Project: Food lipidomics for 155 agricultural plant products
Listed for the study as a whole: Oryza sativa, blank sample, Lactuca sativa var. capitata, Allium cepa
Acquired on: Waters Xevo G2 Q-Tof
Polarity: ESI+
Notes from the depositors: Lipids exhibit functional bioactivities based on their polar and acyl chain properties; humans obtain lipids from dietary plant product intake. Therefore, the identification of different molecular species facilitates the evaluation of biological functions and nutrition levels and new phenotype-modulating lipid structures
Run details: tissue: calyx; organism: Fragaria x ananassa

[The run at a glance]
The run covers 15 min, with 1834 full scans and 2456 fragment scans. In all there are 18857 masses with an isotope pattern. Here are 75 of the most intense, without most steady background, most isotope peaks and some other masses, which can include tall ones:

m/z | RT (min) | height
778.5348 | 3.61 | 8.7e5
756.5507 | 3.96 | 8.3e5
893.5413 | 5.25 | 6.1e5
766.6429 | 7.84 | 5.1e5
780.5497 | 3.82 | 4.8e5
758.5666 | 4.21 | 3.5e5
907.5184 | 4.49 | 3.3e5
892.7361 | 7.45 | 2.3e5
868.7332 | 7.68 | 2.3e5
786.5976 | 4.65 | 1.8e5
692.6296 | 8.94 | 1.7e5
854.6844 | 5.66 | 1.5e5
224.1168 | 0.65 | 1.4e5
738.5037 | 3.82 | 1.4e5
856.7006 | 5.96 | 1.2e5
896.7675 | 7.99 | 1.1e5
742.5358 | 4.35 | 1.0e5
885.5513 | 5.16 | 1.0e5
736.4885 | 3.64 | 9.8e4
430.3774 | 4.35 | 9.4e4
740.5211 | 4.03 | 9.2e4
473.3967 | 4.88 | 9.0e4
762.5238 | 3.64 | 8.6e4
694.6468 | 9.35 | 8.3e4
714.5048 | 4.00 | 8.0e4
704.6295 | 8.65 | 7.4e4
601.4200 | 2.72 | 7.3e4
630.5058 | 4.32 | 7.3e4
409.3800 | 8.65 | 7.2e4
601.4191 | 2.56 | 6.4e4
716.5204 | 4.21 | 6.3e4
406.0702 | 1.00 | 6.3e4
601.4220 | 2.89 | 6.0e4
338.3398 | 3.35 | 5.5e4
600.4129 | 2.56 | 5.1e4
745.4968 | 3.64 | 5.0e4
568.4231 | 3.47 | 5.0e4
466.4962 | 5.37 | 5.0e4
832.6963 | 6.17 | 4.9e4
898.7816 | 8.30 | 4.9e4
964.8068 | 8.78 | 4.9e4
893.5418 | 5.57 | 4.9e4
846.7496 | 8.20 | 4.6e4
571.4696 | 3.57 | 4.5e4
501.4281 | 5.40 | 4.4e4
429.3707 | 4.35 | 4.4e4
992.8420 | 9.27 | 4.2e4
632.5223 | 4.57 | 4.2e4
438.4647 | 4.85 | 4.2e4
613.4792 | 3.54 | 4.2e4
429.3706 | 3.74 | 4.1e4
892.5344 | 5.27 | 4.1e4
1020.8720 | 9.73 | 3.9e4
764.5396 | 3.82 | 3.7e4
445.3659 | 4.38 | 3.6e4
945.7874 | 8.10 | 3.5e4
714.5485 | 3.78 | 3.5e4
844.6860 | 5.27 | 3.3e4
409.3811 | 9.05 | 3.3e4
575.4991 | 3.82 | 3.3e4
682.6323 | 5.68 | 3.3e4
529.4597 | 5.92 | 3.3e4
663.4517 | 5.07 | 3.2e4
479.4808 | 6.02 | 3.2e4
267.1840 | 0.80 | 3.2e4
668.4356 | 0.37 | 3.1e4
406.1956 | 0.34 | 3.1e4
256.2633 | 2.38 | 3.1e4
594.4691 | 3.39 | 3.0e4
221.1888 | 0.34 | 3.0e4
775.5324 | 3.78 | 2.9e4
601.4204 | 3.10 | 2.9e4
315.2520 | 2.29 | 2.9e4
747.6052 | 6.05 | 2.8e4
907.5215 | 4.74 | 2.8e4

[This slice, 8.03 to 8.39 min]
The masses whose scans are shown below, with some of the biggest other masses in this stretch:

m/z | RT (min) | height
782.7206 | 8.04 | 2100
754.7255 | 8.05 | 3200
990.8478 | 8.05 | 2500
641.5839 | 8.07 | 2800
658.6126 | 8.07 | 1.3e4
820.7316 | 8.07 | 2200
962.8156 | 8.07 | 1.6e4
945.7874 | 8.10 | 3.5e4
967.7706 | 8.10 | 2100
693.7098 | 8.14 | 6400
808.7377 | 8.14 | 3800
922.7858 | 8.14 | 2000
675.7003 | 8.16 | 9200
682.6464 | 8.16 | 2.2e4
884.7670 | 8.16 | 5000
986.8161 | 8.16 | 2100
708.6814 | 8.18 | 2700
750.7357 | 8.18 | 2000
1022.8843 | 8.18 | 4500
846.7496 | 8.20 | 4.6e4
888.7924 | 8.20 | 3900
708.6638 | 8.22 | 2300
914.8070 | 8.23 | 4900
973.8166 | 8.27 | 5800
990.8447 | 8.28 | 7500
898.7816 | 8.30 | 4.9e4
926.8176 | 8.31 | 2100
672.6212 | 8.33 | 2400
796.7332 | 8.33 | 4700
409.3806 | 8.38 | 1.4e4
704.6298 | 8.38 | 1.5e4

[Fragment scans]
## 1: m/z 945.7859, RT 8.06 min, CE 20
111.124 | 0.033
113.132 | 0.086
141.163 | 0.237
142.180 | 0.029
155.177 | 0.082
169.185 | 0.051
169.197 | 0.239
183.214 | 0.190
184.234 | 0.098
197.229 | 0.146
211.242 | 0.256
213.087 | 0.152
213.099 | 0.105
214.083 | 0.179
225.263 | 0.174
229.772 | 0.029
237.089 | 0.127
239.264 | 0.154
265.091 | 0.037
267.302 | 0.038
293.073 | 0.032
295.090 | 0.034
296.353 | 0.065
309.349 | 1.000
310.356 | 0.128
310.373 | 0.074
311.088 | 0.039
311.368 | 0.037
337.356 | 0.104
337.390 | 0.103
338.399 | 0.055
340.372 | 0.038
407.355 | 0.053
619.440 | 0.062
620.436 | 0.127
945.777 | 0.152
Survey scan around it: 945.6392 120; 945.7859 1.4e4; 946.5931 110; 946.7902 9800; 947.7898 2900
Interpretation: Ion formula probably C62H105O6+.
Annotated peaks: 113.132 C8H17+; 141.163 C10H21+; 211.242 C15H31+; 237.089 C16H13O2+; 309.349 C22H45+; 407.355 C26H47O3+; 619.440 C40H59O5+

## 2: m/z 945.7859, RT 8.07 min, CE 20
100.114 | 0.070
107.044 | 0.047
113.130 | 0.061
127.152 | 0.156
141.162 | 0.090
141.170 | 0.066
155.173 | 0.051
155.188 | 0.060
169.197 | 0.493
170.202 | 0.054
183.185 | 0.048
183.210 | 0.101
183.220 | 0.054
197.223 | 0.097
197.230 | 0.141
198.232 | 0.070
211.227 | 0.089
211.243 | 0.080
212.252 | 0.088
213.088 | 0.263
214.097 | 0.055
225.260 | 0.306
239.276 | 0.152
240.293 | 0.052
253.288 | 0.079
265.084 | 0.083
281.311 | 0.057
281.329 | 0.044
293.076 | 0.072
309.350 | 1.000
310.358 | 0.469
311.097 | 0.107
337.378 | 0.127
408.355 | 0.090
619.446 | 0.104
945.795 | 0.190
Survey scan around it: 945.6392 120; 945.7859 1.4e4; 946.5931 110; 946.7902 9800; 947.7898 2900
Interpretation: Ion formula probably C62H105O6+.
Annotated peaks: 141.162 C10H21+; 169.197 C12H25+; 183.210 C13H27+; 211.243 C15H31+; 225.260 C16H33+; 239.276 C17H35+; 253.288 C18H37+; 265.084 C17H13O3+; 309.350 C22H45+; 945.795 C62H105O6+ (precursor)

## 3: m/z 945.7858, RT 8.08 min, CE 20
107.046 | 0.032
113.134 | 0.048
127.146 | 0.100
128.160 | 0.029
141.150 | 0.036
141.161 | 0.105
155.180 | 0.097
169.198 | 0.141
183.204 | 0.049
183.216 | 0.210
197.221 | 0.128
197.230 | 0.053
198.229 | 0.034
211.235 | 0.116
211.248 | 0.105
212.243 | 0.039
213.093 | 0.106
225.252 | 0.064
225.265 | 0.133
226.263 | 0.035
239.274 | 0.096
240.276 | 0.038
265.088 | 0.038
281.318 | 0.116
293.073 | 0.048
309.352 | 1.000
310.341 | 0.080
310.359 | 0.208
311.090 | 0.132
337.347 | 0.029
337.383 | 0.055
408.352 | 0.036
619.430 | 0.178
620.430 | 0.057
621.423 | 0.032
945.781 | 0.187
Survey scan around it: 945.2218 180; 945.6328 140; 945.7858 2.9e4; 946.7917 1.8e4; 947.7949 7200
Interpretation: Ion formula probably C62H105O6+.
Annotated peaks: 113.134 C8H17+; 127.146 C9H19+; 155.180 C11H23+; 213.093 C14H13O2+; 239.274 C17H35+; 281.318 C20H41+; 309.352 C22H45+; 311.090 C18H15O5+; 337.383 C24H49+; 619.430 C40H59O5+; 945.781 C62H105O6+ (precursor)

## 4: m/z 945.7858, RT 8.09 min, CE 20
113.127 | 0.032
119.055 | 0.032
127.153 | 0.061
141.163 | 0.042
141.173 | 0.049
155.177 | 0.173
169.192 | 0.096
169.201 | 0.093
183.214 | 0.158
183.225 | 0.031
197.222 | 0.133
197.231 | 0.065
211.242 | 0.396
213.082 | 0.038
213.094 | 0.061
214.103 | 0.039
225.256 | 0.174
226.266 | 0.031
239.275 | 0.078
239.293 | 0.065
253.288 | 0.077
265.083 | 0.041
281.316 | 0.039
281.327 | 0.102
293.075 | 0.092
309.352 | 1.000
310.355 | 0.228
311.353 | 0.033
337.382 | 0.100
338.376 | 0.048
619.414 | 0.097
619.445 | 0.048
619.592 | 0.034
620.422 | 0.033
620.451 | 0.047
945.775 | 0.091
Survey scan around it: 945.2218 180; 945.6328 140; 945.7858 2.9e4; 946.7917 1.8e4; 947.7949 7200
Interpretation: Ion formula probably C62H105O6+.
Annotated peaks: 141.163 C10H21+; 211.242 C15H31+; 225.256 C16H33+; 239.275 C17H35+; 253.288 C18H37+; 265.083 C17H13O3+; 309.352 C22H45+; 337.382 C24H49+

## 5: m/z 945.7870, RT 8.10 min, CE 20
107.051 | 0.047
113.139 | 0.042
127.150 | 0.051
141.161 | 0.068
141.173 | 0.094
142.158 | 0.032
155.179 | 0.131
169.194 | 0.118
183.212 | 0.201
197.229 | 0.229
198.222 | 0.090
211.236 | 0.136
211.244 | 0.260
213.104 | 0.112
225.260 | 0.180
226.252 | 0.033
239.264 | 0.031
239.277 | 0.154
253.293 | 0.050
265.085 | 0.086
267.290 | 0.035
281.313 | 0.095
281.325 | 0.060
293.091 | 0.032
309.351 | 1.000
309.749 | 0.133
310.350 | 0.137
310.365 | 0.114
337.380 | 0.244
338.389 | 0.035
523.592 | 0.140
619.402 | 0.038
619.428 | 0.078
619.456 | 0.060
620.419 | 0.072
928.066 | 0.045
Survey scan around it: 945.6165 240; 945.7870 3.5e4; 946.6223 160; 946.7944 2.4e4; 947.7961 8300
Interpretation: Ion formula probably C62H105O6+.
Annotated peaks: 127.150 C9H19+; 155.179 C11H23+; 169.194 C12H25+; 183.212 C13H27+; 211.244 C15H31+; 225.260 C16H33+; 265.085 C17H13O3+; 309.351 C22H45+; 337.380 C24H49+

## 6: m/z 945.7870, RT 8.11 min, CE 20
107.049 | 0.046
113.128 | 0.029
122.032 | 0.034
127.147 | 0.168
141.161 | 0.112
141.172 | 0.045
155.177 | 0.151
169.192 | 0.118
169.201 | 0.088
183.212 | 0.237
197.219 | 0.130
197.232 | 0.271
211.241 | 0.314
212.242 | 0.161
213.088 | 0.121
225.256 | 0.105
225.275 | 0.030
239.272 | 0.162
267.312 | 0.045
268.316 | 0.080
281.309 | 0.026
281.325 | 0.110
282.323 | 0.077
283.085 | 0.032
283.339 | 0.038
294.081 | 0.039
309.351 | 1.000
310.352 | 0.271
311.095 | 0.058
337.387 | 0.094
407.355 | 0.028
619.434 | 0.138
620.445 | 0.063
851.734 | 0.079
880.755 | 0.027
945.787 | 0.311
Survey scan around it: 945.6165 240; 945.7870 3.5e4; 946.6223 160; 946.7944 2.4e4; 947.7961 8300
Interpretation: Ion formula probably C62H105O6+.
Annotated peaks: 107.049 C7H7O+; 127.147 C9H19+; 183.212 C13H27+; 211.241 C15H31+; 225.256 C16H33+; 239.272 C17H35+; 309.351 C22H45+; 311.095 C18H15O5+; 337.387 C24H49+; 619.434 C40H59O5+; 851.734 C59H95O3+; 945.787 C62H105O6+ (precursor)

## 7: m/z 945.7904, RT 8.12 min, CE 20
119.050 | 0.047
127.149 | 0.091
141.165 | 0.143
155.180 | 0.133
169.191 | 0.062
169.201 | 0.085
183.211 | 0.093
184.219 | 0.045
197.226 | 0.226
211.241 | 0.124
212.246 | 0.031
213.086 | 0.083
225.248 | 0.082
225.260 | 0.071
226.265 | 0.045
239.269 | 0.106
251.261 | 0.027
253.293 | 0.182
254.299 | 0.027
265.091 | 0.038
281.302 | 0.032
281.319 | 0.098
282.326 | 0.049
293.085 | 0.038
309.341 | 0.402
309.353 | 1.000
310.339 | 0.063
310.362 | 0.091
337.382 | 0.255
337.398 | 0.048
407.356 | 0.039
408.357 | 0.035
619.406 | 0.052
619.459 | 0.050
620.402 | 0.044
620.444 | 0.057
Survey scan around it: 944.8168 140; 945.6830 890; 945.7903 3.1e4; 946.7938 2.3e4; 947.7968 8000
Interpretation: Ion formula probably C62H105O6+.
Annotated peaks: 119.050 C8H7O+; 127.149 C9H19+; 141.165 C10H21+; 155.180 C11H23+; 183.211 C13H27+; 197.226 C14H29+; 211.241 C15H31+; 225.260 C16H33+; 281.319 C20H41+; 309.353 C22H45+; 337.382 C24H49+

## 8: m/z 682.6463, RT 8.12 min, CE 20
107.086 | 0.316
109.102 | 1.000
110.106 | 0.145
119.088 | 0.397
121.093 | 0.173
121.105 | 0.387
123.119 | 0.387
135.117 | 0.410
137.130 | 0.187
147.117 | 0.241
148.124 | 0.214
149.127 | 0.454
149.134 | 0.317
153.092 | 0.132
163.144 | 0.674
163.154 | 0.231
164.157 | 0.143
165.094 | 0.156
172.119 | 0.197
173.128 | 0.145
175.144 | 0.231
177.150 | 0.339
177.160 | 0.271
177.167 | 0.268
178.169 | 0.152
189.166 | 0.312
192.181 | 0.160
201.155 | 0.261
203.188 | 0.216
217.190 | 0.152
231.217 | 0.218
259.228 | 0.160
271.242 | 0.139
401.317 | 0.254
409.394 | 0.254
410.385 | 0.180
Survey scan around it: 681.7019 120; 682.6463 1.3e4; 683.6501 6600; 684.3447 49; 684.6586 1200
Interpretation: Ion formula probably C46H84NO2+. Much of the strong signal is not assigned to this ion.

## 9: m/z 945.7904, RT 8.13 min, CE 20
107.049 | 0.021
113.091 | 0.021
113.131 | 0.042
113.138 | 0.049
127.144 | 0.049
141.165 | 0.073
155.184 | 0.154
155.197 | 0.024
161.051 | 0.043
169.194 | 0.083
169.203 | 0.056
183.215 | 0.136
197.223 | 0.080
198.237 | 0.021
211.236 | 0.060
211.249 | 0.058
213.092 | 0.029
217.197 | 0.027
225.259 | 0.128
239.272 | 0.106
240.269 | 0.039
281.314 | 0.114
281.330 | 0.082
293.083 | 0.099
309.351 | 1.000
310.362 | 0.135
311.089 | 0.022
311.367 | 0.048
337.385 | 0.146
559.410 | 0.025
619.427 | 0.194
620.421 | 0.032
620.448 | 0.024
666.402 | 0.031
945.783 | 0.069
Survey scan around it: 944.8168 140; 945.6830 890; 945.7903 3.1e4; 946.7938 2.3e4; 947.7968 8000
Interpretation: Ion formula probably C62H105O6+.
Annotated peaks: 113.131 C8H17+; 141.165 C10H21+; 169.194 C12H25+; 225.259 C16H33+; 239.272 C17H35+; 293.083 C18H13O4+; 309.351 C22H45+; 337.385 C24H49+; 945.783 C62H105O6+ (precursor)

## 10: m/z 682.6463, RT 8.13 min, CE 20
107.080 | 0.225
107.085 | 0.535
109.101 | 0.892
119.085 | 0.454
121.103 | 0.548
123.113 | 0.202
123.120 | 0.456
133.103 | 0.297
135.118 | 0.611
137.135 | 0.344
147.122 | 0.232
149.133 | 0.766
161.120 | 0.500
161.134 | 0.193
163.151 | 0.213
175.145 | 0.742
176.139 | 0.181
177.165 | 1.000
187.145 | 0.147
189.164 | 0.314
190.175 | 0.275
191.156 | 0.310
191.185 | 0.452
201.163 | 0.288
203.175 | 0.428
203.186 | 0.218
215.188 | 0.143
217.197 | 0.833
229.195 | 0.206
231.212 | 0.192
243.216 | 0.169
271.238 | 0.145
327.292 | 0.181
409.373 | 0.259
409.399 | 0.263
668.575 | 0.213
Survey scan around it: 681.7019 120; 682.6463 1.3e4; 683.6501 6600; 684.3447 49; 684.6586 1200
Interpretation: Ion formula probably C46H84NO2+. (p = 0.65).
Annotated peaks: 107.085 C8H11+; 109.101 C8H13+; 119.085 C9H11+; 121.103 C9H13+; 133.103 C10H13+; 135.118 C10H15+; 149.133 C11H17+; 161.134 C12H17+; 177.165 C13H21+; 189.164 C14H21+; 201.163 C15H21+; 217.197 C16H25+; 229.195 C17H25+; 231.212 C17H27+

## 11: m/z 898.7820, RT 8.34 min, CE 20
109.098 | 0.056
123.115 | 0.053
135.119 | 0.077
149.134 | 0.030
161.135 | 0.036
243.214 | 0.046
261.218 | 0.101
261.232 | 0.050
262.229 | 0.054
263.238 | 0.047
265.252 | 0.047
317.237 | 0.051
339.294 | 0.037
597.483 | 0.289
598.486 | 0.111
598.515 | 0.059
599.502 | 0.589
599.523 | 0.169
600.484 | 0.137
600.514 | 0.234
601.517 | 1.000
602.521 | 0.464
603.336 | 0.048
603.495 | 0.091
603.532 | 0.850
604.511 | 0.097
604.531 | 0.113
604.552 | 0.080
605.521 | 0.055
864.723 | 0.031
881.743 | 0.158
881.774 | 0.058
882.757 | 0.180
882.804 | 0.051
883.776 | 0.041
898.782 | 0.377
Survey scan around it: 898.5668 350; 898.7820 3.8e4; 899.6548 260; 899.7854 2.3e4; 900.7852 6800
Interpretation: Ion formula probably C57H104NO6+. (p = 0.88). Likely class: Glycerolipids.
Annotated peaks: 123.115 C9H15+; 263.238 C18H31O+; 265.252 C18H33O+; 597.483 C39H65O4+; 598.515 C39H68NO3+; 599.502 C39H67O4+; 599.523 C36H71O6+; 600.514 C35H70NO6+; 601.517 C39H69O4+; 603.495 C38H67O5+; 603.532 C39H71O4+; 604.531 C38H70NO4+; 604.552 C35H74NO6+; 605.521 C38H69O5+; 882.757 C56H100NO6+ (loss of CH4); 898.782 C57H104NO6+ (precursor)

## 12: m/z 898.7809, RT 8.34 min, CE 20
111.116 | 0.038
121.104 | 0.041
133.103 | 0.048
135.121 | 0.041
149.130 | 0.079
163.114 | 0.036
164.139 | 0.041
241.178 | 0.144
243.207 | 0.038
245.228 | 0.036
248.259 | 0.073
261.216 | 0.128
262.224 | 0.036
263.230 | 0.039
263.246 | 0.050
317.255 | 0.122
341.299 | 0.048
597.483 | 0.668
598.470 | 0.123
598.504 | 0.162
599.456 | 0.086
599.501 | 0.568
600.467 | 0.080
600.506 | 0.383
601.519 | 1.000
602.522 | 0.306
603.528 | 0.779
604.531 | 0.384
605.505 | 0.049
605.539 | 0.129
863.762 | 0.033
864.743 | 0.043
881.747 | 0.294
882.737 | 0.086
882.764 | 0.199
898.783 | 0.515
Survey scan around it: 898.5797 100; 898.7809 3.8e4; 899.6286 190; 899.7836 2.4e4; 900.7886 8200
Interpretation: The ion is C57H104NO6+. (p = 0.99).
Annotated peaks: 133.103 C10H13+; 241.178 C14H25O3+; 597.483 C39H65O4+; 598.504 C35H68NO6+; 599.501 C39H67O4+; 600.467 C37H62NO5+; 601.519 C39H69O4+; 864.743 C56H98NO5+; 898.783 C57H104NO6+ (precursor)

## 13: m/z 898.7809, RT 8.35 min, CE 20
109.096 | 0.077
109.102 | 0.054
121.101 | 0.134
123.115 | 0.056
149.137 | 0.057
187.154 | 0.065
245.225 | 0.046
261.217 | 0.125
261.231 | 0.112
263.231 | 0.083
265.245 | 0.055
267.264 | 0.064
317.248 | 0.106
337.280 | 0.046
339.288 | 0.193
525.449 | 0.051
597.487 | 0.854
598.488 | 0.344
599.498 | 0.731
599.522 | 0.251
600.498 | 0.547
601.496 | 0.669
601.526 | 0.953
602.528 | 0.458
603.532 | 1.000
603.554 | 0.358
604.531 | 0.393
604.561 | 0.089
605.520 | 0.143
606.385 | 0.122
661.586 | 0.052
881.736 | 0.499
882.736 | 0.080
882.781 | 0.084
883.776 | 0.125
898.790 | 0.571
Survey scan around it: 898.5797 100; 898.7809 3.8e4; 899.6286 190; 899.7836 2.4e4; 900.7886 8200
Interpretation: The ion is C57H104NO6+. (p = 0.96).
Annotated peaks: 109.102 C8H13+; 121.101 C9H13+; 245.225 C18H29+; 317.248 C21H33O2+; 339.288 C21H39O3+; 525.449 C32H61O5+; 597.487 C39H65O4+; 599.498 C39H67O4+; 599.522 C36H71O6+; 600.498 C38H66NO4+; 603.532 C39H71O4+; 603.554 C36H75O6+; 604.531 C38H70NO4+; 604.561 C39H74NO3+; 605.520 C38H69O5+; 898.790 C57H104NO6+ (precursor)

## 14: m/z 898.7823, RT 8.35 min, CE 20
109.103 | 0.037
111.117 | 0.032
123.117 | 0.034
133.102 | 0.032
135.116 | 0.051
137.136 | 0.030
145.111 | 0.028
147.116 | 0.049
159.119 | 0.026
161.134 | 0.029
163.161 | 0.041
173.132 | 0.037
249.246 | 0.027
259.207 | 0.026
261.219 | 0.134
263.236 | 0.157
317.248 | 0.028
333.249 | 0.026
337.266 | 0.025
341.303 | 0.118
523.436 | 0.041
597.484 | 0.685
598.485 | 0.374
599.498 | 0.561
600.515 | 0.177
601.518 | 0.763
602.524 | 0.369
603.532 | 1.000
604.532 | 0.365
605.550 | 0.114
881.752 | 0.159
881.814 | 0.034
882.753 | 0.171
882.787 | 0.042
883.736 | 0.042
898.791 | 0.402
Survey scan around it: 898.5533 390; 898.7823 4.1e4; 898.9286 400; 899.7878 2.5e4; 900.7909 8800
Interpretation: Ion formula probably C57H104NO6+. (p = 0.88).
Annotated peaks: 135.116 C10H15+; 147.116 C11H15+; 261.219 C18H29O+; 263.236 C18H31O+; 341.303 C21H41O3+; 523.436 C32H59O5+; 597.484 C39H65O4+; 598.485 C38H64NO4+; 599.498 C39H67O4+; 600.515 C35H70NO6+; 601.518 C39H69O4+; 603.532 C39H71O4+; 604.532 C38H70NO4+; 605.550 C39H73O4+; 881.752 C57H101O6+ (loss of NH3); 882.753 C56H100NO6+ (loss of CH4); 898.791 C57H104NO6+ (precursor)

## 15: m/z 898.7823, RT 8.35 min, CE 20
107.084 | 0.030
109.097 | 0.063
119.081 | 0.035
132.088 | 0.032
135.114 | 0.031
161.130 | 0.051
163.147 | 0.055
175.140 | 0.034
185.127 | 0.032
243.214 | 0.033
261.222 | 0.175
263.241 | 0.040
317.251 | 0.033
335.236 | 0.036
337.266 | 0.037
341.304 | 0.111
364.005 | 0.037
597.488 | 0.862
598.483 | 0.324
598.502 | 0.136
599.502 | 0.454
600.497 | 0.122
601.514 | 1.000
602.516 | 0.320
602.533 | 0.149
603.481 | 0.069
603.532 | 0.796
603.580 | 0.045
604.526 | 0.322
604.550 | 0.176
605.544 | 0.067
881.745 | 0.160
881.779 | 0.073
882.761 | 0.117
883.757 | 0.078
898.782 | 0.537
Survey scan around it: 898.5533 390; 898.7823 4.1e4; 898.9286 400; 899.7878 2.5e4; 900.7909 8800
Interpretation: The ion is C57H104NO6+. (p = 0.99). Likely class: Glycerolipids.
Annotated peaks: 163.147 C12H19+; 261.222 C18H29O+; 341.304 C21H41O3+; 597.488 C39H65O4+; 598.483 C38H64NO4+; 598.502 C35H68NO6+; 599.502 C39H67O4+; 600.497 C38H66NO4+; 601.514 C39H69O4+; 602.533 C35H72NO6+; 603.532 C39H71O4+; 603.580 C44H75+; 604.526 C38H70NO4+; 604.550 C35H74NO6+; 605.544 C39H73O4+; 882.761 C56H100NO6+ (loss of CH4); 898.782 C57H104NO6+ (precursor)

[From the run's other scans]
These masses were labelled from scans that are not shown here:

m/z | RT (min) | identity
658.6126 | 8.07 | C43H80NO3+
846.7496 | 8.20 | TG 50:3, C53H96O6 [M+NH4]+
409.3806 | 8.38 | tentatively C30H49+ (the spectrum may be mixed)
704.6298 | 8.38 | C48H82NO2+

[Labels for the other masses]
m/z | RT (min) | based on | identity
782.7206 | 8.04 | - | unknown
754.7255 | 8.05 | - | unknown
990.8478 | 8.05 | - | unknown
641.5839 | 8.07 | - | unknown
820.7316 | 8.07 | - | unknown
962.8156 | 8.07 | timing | probably [M+NH4]+ of the molecule that gives 945.7874 (tentatively C62H104O6)
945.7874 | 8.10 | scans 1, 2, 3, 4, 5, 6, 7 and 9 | tentatively C62H105O6+, which with 967.7706 and 962.8156 fits [M+H]+ of C62H104O6
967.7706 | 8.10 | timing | probably [M+Na]+ of the molecule that gives 945.7874 (tentatively C62H104O6)
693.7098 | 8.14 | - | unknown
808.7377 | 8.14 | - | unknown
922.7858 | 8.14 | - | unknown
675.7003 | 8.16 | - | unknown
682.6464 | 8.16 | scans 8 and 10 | tentatively C46H84NO2+ (the spectrum may be mixed)
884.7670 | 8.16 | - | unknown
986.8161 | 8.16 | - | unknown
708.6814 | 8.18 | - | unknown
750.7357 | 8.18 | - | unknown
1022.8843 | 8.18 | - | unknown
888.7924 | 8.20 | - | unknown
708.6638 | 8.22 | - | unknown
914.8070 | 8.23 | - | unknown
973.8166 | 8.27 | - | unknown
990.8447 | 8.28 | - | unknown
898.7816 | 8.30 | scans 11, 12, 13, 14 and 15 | tentatively C57H104NO6+
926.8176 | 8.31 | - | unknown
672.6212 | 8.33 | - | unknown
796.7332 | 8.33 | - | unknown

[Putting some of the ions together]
- At 8.10 min, 3 masses probably come from one molecule, C62H104O6: 945.7874 [M+H]+, 967.7706 [M+Na]+ and 962.8156 [M+NH4]+.